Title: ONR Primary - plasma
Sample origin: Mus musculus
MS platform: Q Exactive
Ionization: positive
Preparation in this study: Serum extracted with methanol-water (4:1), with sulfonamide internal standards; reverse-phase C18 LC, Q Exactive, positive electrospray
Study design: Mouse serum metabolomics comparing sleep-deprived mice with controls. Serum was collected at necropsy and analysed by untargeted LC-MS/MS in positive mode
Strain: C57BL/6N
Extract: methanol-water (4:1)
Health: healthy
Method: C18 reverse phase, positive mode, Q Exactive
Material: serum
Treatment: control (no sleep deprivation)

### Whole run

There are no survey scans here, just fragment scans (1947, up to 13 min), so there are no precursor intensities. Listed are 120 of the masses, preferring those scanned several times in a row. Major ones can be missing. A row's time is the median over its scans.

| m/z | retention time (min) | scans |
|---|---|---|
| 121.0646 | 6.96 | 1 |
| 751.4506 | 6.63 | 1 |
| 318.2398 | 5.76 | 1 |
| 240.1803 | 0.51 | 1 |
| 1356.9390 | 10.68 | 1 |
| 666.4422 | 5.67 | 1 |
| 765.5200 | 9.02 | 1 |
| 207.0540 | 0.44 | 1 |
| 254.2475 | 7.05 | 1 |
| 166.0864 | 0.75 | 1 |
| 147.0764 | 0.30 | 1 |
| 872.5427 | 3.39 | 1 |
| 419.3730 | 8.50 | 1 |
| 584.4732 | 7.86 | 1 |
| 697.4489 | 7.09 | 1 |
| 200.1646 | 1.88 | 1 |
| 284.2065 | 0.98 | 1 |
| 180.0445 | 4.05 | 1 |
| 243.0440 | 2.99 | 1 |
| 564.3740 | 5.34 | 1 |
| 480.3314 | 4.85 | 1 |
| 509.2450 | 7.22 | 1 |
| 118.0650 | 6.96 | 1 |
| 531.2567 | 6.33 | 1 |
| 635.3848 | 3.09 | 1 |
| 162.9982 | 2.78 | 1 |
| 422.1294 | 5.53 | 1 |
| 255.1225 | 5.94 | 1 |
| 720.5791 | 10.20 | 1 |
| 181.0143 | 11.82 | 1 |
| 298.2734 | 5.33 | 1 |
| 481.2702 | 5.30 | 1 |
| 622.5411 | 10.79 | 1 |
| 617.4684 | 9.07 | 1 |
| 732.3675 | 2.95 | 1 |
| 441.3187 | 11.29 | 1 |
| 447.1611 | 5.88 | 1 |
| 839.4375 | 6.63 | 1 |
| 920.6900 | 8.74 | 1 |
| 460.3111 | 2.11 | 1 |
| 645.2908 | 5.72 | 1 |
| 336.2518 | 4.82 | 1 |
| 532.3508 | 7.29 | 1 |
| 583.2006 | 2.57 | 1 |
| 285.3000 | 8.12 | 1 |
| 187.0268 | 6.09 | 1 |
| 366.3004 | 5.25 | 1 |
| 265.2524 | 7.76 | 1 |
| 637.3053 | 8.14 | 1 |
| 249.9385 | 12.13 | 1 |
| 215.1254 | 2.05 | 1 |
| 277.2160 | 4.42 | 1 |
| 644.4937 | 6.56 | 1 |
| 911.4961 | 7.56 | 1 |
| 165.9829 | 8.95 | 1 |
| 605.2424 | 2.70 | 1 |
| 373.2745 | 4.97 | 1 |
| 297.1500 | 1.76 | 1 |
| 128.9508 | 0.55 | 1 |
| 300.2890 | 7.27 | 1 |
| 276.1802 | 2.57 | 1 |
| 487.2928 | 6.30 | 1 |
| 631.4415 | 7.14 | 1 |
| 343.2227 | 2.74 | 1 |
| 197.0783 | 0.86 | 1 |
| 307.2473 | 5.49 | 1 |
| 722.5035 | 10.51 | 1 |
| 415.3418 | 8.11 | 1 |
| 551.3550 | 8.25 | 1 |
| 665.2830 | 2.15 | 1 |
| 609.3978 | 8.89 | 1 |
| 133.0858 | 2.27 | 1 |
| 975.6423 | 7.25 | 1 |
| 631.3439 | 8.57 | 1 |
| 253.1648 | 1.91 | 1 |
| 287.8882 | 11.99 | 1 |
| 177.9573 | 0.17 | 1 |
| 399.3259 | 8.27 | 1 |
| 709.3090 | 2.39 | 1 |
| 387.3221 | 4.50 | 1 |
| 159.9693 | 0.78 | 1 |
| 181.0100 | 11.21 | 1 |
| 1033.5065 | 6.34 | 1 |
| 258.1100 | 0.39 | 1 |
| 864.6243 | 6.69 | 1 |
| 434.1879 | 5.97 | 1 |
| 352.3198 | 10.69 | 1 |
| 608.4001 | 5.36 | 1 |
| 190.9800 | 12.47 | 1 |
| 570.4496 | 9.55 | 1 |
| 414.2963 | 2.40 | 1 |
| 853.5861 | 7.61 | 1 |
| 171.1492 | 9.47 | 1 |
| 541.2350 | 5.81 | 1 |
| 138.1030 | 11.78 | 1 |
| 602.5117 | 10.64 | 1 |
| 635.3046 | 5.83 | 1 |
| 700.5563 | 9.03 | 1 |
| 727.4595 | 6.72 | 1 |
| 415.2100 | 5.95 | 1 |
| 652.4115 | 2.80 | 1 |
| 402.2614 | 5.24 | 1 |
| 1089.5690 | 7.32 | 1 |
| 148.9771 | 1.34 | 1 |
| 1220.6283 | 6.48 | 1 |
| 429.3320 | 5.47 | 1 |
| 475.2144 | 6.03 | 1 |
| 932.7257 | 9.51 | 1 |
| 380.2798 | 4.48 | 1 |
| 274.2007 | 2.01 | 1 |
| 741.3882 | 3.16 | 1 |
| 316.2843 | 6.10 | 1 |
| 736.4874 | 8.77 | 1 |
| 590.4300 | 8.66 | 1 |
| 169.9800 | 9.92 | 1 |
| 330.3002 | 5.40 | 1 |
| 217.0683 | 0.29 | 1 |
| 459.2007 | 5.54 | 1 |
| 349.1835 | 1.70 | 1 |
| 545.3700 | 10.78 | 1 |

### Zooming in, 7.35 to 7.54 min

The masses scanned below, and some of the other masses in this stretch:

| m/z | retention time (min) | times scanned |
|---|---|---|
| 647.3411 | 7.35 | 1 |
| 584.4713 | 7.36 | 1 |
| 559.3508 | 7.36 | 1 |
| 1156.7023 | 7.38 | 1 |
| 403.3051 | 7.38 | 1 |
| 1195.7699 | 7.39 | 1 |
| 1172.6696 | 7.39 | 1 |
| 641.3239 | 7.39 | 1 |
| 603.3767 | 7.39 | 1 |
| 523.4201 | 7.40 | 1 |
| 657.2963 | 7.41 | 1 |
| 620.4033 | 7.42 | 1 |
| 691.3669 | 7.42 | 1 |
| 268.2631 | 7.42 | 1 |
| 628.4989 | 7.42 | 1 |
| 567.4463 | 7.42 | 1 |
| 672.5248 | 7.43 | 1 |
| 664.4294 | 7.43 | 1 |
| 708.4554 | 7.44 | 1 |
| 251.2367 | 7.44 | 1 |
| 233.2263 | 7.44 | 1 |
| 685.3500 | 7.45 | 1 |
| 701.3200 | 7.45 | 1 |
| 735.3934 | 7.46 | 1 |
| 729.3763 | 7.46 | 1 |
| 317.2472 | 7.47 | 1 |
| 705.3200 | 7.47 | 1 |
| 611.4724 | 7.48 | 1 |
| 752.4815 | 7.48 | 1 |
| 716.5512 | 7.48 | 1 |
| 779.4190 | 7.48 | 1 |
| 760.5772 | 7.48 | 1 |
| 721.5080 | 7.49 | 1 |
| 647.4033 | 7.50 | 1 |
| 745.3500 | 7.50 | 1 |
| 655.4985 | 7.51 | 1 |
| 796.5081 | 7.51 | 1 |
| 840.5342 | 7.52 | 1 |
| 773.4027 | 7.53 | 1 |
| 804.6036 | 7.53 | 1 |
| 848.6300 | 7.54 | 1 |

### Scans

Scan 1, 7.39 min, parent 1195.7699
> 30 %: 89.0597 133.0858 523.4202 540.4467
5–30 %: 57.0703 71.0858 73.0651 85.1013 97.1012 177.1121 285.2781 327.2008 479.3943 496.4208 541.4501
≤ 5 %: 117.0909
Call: Low-mass fragments fit 97.1012 C7H13+, 89.0597 C4H9O2+, 85.1013 C6H13+, 73.0651 C4H9O+, 71.0858 C5H11+, 57.0703 C4H9+. Possible markers: 89.0597 (polyethylene glycol unit).

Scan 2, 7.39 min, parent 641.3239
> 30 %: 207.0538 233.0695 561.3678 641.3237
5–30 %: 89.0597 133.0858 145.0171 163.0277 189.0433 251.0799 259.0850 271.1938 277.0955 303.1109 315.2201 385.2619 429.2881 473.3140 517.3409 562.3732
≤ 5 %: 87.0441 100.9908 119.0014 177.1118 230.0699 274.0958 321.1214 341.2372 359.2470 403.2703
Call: Losses from the precursor: SO3 to 561.3678. Low-mass fragments fit 89.0597 C4H9O2+, 87.0441 C4H7O2+. Possible markers: 89.0597 (polyethylene glycol unit).

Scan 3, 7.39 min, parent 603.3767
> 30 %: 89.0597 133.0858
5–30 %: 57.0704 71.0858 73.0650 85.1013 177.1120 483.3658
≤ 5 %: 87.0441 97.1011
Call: [M+H]+ of C28H58O11S; a weak lead is CCCCCCCCCCCCCCOCCOCCOCCOCCOCCOCCOCCOS(=O)(=O)O or something close to it. Confidence 0.52.
Assigned peaks:
  57.0704 = C4H9+
  71.0858 = C5H11+
  73.0650 = C4H9O+
  85.1013 = C6H13+
  87.0441 = C4H7O2+
  89.0597 = C4H9O2+
  97.1011 = C7H13+
  177.1120 = C8H17O4+

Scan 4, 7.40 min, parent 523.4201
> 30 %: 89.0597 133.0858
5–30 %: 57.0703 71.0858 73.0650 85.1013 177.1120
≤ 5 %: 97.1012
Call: [M+H]+ of C28H58O8; a weak lead is CCCCCCCCCCCCCCOCCOCCOCCOCCOCCOCCOCCO or something close to it. Confidence 0.52. Likely class: Organooxygen compounds.
Ranked candidates for C28H58O8 [M+H]+:
  CCCCCCCCCCCCCCOCCOCCOCCOCCOCCOCCOCCO (30%)
  CCCCCCCCCCCC(C)COCCOCCOCCOCCOCCOCCOCCO (in silico) (3%)
  something else (67%)
Assigned peaks:
  57.0703 = C4H9+
  71.0858 = C5H11+
  73.0650 = C4H9O+
  85.1013 = C6H13+
  97.1012 = C7H13+

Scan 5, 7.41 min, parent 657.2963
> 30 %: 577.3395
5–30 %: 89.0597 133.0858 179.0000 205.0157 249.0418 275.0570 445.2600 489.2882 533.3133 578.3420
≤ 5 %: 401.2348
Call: Losses from the precursor: SO3 to 577.3395. Low-mass fragments fit 89.0597 C4H9O2+.

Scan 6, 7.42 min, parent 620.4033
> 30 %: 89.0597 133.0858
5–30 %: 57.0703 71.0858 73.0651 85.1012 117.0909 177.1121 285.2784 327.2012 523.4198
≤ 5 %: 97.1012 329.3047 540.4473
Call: Elutes with scan 3, and together they fit one molecule, C28H58O11S, as [M+H]+ there and [M+NH4]+ here. [M+NH4]+ of C28H58O11S; probably CCCCCCCCCCCCCCOCCOCCOCCOCCOCCOCCOCCOS(=O)(=O)O or a near isomer. Confidence 0.70.
Assigned peaks:
  57.0703 = C4H9+
  71.0858 = C5H11+
  73.0651 = C4H9O+
  85.1012 = C6H13+
  89.0597 = C4H9O2+
  97.1012 = C7H13+
  117.0909 = C6H13O2+
  177.1121 = C8H17O4+
  285.2784 = C18H37O2+
  327.2012 = C14H31O8+
  329.3047 = C20H41O3+
  523.4198 = C28H59O8+ loss of H3NO3S

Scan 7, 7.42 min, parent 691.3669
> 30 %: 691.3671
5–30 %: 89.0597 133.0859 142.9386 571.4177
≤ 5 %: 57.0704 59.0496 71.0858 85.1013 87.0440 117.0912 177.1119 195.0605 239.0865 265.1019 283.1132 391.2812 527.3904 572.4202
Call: Low-mass fragments fit 117.0912 C6H13O2+, 89.0597 C4H9O2+, 87.0440 C4H7O2+, 85.1013 C6H13+, 71.0858 C5H11+, 59.0496 C3H7O+, 57.0704 C4H9+. Possible markers: 89.0597 (polyethylene glycol unit).

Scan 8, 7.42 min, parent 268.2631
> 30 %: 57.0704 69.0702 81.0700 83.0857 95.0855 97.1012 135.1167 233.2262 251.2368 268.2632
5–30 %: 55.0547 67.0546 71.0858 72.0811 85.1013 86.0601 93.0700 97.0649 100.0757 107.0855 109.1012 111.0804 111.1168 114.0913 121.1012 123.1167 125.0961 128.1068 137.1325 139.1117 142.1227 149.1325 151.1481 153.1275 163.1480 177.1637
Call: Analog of FA 18:1 amide; mass difference -14.0157, -CH2. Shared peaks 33, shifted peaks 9. Formula C17H33NO, [M+H]+. Suggests one CH2 fewer (demethylated form or lower homolog).
Assigned peaks:
  55.0547 = C4H7+
  57.0704 = C4H9+
  67.0546 = C5H7+
  69.0702 = C5H9+ loss of C12H25NO
  71.0858 = C5H11+ loss of C12H23NO
  72.0811 = C4H10N+ loss of C13H24O
  81.0700 = C6H9+ loss of C11H25NO
  83.0857 = C6H11+ loss of C11H23NO
  85.1013 = C6H13+ loss of C11H21NO
  86.0601 = C4H8NO+ loss of C13H26
  93.0700 = C7H9+
  95.0855 = C7H11+ loss of C10H23NO
  97.0649 = C6H9O+ loss of C11H25N
  97.1012 = C7H13+ loss of C10H21NO
  100.0757 = C5H10NO+ loss of C12H24
  107.0855 = C8H11+
  109.1012 = C8H13+ loss of C9H21NO
  111.0804 = C7H11O+ loss of C10H23N
  111.1168 = C8H15+ loss of C9H19NO
  114.0913 = C6H12NO+ loss of C11H22
  121.1012 = C9H13+
  123.1167 = C9H15+ loss of C8H19NO
  125.0961 = C8H13O+ loss of C9H21N
  128.1068 = C7H14NO+ loss of C10H20
  135.1167 = C10H15+
  137.1325 = C10H17+ loss of C7H17NO
  139.1117 = C9H15O+ loss of C8H19N
  142.1227 = C8H16NO+ loss of C9H18
  151.1481 = C11H19+ loss of C6H15NO
  153.1275 = C10H17O+ loss of C7H17N
  233.2262 = C17H29+ loss of H2O + NH3
  251.2368 = C17H31O+ loss of NH3
  268.2632 = C17H34NO+ precursor

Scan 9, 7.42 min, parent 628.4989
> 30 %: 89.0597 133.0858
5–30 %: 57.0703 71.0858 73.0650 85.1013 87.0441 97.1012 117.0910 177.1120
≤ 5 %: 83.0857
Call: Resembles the [M+NH4]+ spectrum of Polidocanol (CCCCCCCCCCCCOCCOCCOCCOCCOCCOCCOCCOCCOCCO, m/z 600.4681); the precursor differs by +C2H4. (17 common, 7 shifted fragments) Likely C32H66O10, observed as [M+NH4]+. Suggests C2H4 more (chain two carbons longer, or two methyls).
Assigned peaks:
  57.0703 = C4H9+
  71.0858 = C5H11+
  73.0650 = C4H9O+
  83.0857 = C6H11+
  85.1013 = C6H13+
  87.0441 = C4H7O2+
  89.0597 = C4H9O2+
  97.1012 = C7H13+
  117.0910 = C6H13O2+
  177.1120 = C8H17O4+

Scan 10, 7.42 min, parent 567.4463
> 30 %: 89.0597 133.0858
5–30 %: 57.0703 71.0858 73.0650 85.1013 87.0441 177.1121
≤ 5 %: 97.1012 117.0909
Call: [M+H]+ of C30H62O9; a weak lead is CCCCCCCCCCCCCCOCCOCCOCCOCCOCCOCCOCCOCCO or something close to it. Confidence 0.52.
Assigned peaks:
  57.0703 = C4H9+
  71.0858 = C5H11+
  73.0650 = C4H9O+
  85.1013 = C6H13+
  87.0441 = C4H7O2+
  89.0597 = C4H9O2+
  97.1012 = C7H13+
  117.0909 = C6H13O2+
  177.1121 = C8H17O4+

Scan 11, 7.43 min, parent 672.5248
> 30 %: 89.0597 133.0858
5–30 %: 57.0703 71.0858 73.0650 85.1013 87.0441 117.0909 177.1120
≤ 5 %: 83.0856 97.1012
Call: [M+NH4]+ of C34H70O11; a weak lead is CCCCCCCCCCCCCCOCCOCCOCCOCCOCCOCCOCCOCCOCCOCCO or something close to it. Confidence 0.60.
Assigned peaks:
  57.0703 = C4H9+
  71.0858 = C5H11+
  73.0650 = C4H9O+
  83.0856 = C6H11+
  85.1013 = C6H13+
  87.0441 = C4H7O2+
  89.0597 = C4H9O2+
  97.1012 = C7H13+
  117.0909 = C6H13O2+
  177.1120 = C8H17O4+

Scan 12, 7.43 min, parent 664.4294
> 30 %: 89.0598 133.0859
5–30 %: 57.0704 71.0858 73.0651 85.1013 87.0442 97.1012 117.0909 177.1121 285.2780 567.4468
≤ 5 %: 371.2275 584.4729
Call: Tentative composition C30H66NO12S+. Confidence 0.50.
Ranked candidates for C30H62O12S [M+NH4]+:
  CCCCCCCCCCCCCCOCCOCCOCCOCCOCCOCCOCCOCCOS(=O)(=O)O (45%)
  something else (55%)
Assigned peaks:
  57.0704 = C4H9+
  71.0858 = C5H11+
  73.0651 = C4H9O+
  85.1013 = C6H13+
  87.0442 = C4H7O2+
  89.0598 = C4H9O2+
  97.1012 = C7H13+
  117.0909 = C6H13O2+
  177.1121 = C8H17O4+
  285.2780 = C18H37O2+
  371.2275 = C16H35O9+
  567.4468 = C30H63O9+ loss of H3NO3S

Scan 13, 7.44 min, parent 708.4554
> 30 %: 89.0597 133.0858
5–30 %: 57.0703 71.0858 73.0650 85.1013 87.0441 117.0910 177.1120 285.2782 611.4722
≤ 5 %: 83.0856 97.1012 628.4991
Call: [M+NH4]+ of C32H66O13S; a weak lead is CCCCCCCCCCCCCCOCCOCCOCCOCCOCCOCCOCCOCCOCCOS(=O)(=O)O or something close to it. Confidence 0.53.
Assigned peaks:
  57.0703 = C4H9+
  71.0858 = C5H11+
  73.0650 = C4H9O+
  83.0856 = C6H11+
  85.1013 = C6H13+
  87.0441 = C4H7O2+
  89.0597 = C4H9O2+
  97.1012 = C7H13+
  117.0910 = C6H13O2+
  177.1120 = C8H17O4+
  285.2782 = C18H37O2+
  611.4722 = C32H67O10+ loss of H3NO3S

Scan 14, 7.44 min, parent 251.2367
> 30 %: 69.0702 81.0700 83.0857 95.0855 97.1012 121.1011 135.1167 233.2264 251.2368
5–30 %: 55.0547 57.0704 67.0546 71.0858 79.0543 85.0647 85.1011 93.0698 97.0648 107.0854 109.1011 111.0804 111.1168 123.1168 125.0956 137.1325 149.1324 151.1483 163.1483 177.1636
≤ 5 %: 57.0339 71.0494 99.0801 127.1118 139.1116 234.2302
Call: Appears at about the same time as scan 8, and together they fit one molecule, C17H33NO, as [M+H]+ there and [M+H-NH3]+ here. The ion is then C17H31O+.
Assigned peaks:
  55.0547 = C4H7+ loss of C13H24O
  57.0339 = C3H5O+ loss of C14H26
  57.0704 = C4H9+ loss of C13H22O
  67.0546 = C5H7+ loss of C12H24O
  69.0702 = C5H9+ loss of C12H22O
  71.0494 = C4H7O+ loss of C13H24
  71.0858 = C5H11+ loss of C12H20O
  79.0543 = C6H7+ loss of C11H24O
  81.0700 = C6H9+ loss of C11H22O
  83.0857 = C6H11+ loss of C11H20O
  85.0647 = C5H9O+ loss of C12H22
  85.1011 = C6H13+ loss of C11H18O
  93.0698 = C7H9+ loss of C10H22O
  95.0855 = C7H11+ loss of C10H20O
  97.0648 = C6H9O+ loss of C11H22
  97.1012 = C7H13+ loss of C10H18O
  99.0801 = C6H11O+ loss of C11H20
  107.0854 = C8H11+ loss of C9H20O
  109.1011 = C8H13+ loss of C9H18O
  111.0804 = C7H11O+ loss of C10H20
  111.1168 = C8H15+ loss of C9H16O
  121.1011 = C9H13+ loss of C8H18O
  123.1168 = C9H15+ loss of C8H16O
  125.0956 = C8H13O+ loss of C9H18
  127.1118 = C8H15O+ loss of C9H16
  135.1167 = C10H15+ loss of C7H16O
  137.1325 = C10H17+ loss of C7H14O
  139.1116 = C9H15O+ loss of C8H16
  149.1324 = C11H17+ loss of C6H14O
  151.1483 = C11H19+ loss of C6H12O
  163.1483 = C12H19+ loss of C5H12O
  177.1636 = C13H21+ loss of C4H10O
  233.2264 = C17H29+ loss of H2O
  251.2368 = C17H31O+ precursor

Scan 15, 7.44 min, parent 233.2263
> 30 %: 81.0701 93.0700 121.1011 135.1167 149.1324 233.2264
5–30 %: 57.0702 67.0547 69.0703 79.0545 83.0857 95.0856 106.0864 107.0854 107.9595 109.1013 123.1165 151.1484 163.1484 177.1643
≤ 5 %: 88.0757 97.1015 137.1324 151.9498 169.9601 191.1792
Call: The ion is C17H29+. Confidence 1.00.
Assigned peaks:
  57.0702 = C4H9+ loss of C13H20
  67.0547 = C5H7+ loss of C12H22
  69.0703 = C5H9+ loss of C12H20
  79.0545 = C6H7+ loss of C11H22
  81.0701 = C6H9+ loss of C11H20
  83.0857 = C6H11+ loss of C11H18
  93.0700 = C7H9+ loss of C10H20
  95.0856 = C7H11+ loss of C10H18
  97.1015 = C7H13+ loss of C10H16
  107.0854 = C8H11+ loss of C9H18
  109.1013 = C8H13+ loss of C9H16
  121.1011 = C9H13+ loss of C8H16
  123.1165 = C9H15+ loss of C8H14
  135.1167 = C10H15+ loss of C7H14
  137.1324 = C10H17+ loss of C7H12
  149.1324 = C11H17+ loss of C6H12
  151.1484 = C11H19+ loss of C6H10
  163.1484 = C12H19+ loss of C5H10
  177.1643 = C13H21+ loss of C4H8
  191.1792 = C14H23+ loss of C3H6
  233.2264 = C17H29+ precursor

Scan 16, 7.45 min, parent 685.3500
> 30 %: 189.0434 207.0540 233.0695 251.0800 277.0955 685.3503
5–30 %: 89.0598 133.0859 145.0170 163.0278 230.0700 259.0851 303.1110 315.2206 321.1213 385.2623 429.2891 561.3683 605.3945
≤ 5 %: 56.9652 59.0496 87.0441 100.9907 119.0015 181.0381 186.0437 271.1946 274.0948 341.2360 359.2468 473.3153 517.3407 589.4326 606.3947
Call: Losses from the precursor: SO3 to 605.3945. Low-mass fragments fit 89.0598 C4H9O2+. Possible markers: 89.0598 (polyethylene glycol unit).

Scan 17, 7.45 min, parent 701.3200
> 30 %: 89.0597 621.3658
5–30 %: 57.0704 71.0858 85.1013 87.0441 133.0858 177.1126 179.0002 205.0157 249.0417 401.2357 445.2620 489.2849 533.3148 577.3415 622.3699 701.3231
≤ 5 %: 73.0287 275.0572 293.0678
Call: Losses from the precursor: SO3 to 621.3658. Low-mass fragments fit 89.0597 C4H9O2+, 87.0441 C4H7O2+, 85.1013 C6H13+, 71.0858 C5H11+, 57.0704 C4H9+. Possible markers: 89.0597 (polyethylene glycol unit).

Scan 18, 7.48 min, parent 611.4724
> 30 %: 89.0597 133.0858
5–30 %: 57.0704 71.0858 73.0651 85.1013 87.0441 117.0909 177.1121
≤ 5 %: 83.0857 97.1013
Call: Comes out with scan 9, and together they fit one molecule, C32H66O10, as [M+NH4]+ there and [M+H]+ here. [M+H]+ of C32H66O10; a weak lead is CCCCCCCCCCCCCCOCCOCCOCCOCCOCCOCCOCCOCCOCCO or something close to it. Confidence 0.56.
Assigned peaks:
  57.0704 = C4H9+
  71.0858 = C5H11+
  73.0651 = C4H9O+
  83.0857 = C6H11+
  85.1013 = C6H13+
  87.0441 = C4H7O2+
  89.0597 = C4H9O2+
  97.1013 = C7H13+
  117.0909 = C6H13O2+
  177.1121 = C8H17O4+

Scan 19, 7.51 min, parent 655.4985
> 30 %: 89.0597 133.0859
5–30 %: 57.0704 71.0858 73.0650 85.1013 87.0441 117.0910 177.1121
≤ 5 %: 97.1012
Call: Appears at about the same time as scan 11, and the two masses fit one molecule, C34H70O11, as [M+NH4]+ there and [M+H]+ here. [M+H]+ of C34H70O11; a weak lead is CCCCCCCCCCCCCCOCCOCCOCCOCCOCCOCCOCCOCCOCCOCCO or something close to it. Confidence 0.68.
Assigned peaks:
  57.0704 = C4H9+
  71.0858 = C5H11+
  73.0650 = C4H9O+
  85.1013 = C6H13+
  87.0441 = C4H7O2+
  89.0597 = C4H9O2+
  97.1012 = C7H13+
  117.0910 = C6H13O2+
  177.1121 = C8H17O4+

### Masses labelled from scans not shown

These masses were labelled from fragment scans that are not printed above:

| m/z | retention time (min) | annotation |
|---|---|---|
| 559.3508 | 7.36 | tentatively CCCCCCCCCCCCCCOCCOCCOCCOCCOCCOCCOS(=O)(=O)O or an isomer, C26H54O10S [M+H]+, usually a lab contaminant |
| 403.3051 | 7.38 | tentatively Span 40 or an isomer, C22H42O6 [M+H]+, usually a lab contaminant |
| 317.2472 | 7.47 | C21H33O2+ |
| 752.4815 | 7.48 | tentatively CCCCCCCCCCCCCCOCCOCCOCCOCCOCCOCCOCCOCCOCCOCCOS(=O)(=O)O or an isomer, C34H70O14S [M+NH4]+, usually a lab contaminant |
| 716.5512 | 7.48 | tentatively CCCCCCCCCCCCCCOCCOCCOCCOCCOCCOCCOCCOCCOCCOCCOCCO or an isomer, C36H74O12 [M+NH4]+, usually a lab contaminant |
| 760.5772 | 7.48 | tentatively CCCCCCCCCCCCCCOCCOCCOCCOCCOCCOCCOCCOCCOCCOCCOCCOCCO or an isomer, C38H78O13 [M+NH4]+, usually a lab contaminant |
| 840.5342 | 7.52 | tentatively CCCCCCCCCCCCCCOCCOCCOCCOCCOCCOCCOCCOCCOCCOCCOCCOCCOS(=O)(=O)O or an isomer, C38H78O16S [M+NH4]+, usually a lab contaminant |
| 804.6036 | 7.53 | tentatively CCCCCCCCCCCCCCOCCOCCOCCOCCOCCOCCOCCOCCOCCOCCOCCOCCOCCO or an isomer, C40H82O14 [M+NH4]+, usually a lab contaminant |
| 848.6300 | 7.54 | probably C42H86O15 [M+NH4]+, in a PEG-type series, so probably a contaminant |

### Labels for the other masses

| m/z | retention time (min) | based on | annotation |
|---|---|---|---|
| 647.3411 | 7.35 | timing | probably [M+2Na-H]+ of the molecule that gives 620.4033 (C28H58O11S), usually a lab contaminant |
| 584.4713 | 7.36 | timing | probably [M+NH4]+ of the molecule that gives 567.4463 (tentatively CCCCCCCCCCCCCCOCCOCCOCCOCCOCCOCCOCCOCCO or an isomer), usually a lab contaminant |
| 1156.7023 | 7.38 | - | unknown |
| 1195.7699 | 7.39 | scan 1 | unknown |
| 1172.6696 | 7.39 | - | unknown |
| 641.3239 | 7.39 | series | probably an ethoxylated polymer, in a series with steps of C2H4O |
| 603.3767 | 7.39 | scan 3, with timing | probably [M+H]+ of the molecule that gives 620.4033 (C28H58O11S), usually a lab contaminant |
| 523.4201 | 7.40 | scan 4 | tentatively CCCCCCCCCCCCCCOCCOCCOCCOCCOCCOCCOCCO or an isomer, C28H58O8 [M+H]+, usually a lab contaminant |
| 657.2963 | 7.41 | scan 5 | unknown |
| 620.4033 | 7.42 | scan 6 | likely CCCCCCCCCCCCCCOCCOCCOCCOCCOCCOCCOCCOS(=O)(=O)O or an isomer, C28H58O11S [M+NH4]+, usually a lab contaminant |
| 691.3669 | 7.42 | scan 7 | unknown |
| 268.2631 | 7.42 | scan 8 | probably C17H33NO [M+H]+ |
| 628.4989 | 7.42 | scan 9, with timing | probably [M+NH4]+ of the molecule that gives 611.4724 (tentatively CCCCCCCCCCCCCCOCCOCCOCCOCCOCCOCCOCCOCCOCCO or an isomer), usually a lab contaminant |
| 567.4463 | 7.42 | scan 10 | tentatively CCCCCCCCCCCCCCOCCOCCOCCOCCOCCOCCOCCOCCO or an isomer, C30H62O9 [M+H]+, usually a lab contaminant |
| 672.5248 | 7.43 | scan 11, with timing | probably [M+NH4]+ of the molecule that gives 655.4985 (C34H70O11), usually a lab contaminant |
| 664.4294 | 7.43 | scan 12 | tentatively C30H66NO12S+, in a PEG-type series, so probably a contaminant |
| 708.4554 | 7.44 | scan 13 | tentatively CCCCCCCCCCCCCCOCCOCCOCCOCCOCCOCCOCCOCCOCCOS(=O)(=O)O or an isomer, C32H66O13S [M+NH4]+, usually a lab contaminant |
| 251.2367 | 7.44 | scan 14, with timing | probably [M+H-NH3]+ of the molecule that gives 268.2631 (C17H33NO) |
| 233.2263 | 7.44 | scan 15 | C17H29+ |
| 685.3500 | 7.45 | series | probably an ethoxylated polymer, in a series with steps of C2H4O |
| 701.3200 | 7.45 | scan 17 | unknown |
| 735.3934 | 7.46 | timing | probably [M+2Na-H]+ of the molecule that gives 708.4554 (C32H66O13S), usually a lab contaminant |
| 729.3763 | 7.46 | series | probably an ethoxylated polymer, in a series with steps of C2H4O |
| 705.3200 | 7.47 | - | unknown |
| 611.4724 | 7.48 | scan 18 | tentatively CCCCCCCCCCCCCCOCCOCCOCCOCCOCCOCCOCCOCCOCCO or an isomer, C32H66O10 [M+H]+, usually a lab contaminant |
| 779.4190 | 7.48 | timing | probably [M+2Na-H]+ of the molecule that gives 752.4815 (C34H70O14S), usually a lab contaminant |
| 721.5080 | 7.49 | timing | probably [M+Na]+ of the molecule that gives 716.5512 (C36H74O12), usually a lab contaminant |
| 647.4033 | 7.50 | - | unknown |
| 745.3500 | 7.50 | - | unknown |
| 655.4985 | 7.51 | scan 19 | tentatively CCCCCCCCCCCCCCOCCOCCOCCOCCOCCOCCOCCOCCOCCOCCO or an isomer, C34H70O11 [M+H]+, usually a lab contaminant |
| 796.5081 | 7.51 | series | probably an ethoxylated polymer, in a series with steps of C2H4O |
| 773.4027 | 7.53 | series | probably an ethoxylated polymer, in a series with steps of C2H4O |

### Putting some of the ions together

- At 7.42 min, 3 masses probably come from one molecule, likely CCCCCCCCCCCCCCOCCOCCOCCOCCOCCOCCOCCOS(=O)(=O)O or an isomer (C28H58O11S), usually a lab contaminant: 620.4033 [M+NH4]+, 603.3767 [M+H]+ and 647.3411 [M+2Na-H]+.
- At 7.42 min, 2 masses probably come from one molecule, C17H33NO: 268.2631 [M+H]+ and 251.2367 [M+H-NH3]+.
- At 7.42 min, 2 masses probably come from one molecule, tentatively CCCCCCCCCCCCCCOCCOCCOCCOCCOCCOCCOCCOCCO or an isomer (C30H62O9), usually a lab contaminant: 567.4463 [M+H]+ and 584.4713 [M+NH4]+.
- At 7.44 min, 2 masses probably come from one molecule, tentatively CCCCCCCCCCCCCCOCCOCCOCCOCCOCCOCCOCCOCCOCCOS(=O)(=O)O or an isomer (C32H66O13S), usually a lab contaminant: 708.4554 [M+NH4]+ and 735.3934 [M+2Na-H]+.
- At 7.48 min, 2 masses probably come from one molecule, tentatively CCCCCCCCCCCCCCOCCOCCOCCOCCOCCOCCOCCOCCOCCO or an isomer (C32H66O10), usually a lab contaminant: 611.4724 [M+H]+ and 628.4989 [M+NH4]+.
- At 7.48 min, 2 masses probably come from one molecule, tentatively CCCCCCCCCCCCCCOCCOCCOCCOCCOCCOCCOCCOCCOCCOCCOS(=O)(=O)O or an isomer (C34H70O14S), usually a lab contaminant: 752.4815 [M+NH4]+ and 779.4190 [M+2Na-H]+.
- At 7.48 min, 2 masses probably come from one molecule, tentatively CCCCCCCCCCCCCCOCCOCCOCCOCCOCCOCCOCCOCCOCCOCCOCCO or an isomer (C36H74O12), usually a lab contaminant: 716.5512 [M+NH4]+ and 721.5080 [M+Na]+.
- At 7.51 min, 2 masses probably come from one molecule, tentatively CCCCCCCCCCCCCCOCCOCCOCCOCCOCCOCCOCCOCCOCCOCCO or an isomer (C34H70O11), usually a lab contaminant: 655.4985 [M+H]+ and 672.5248 [M+NH4]+.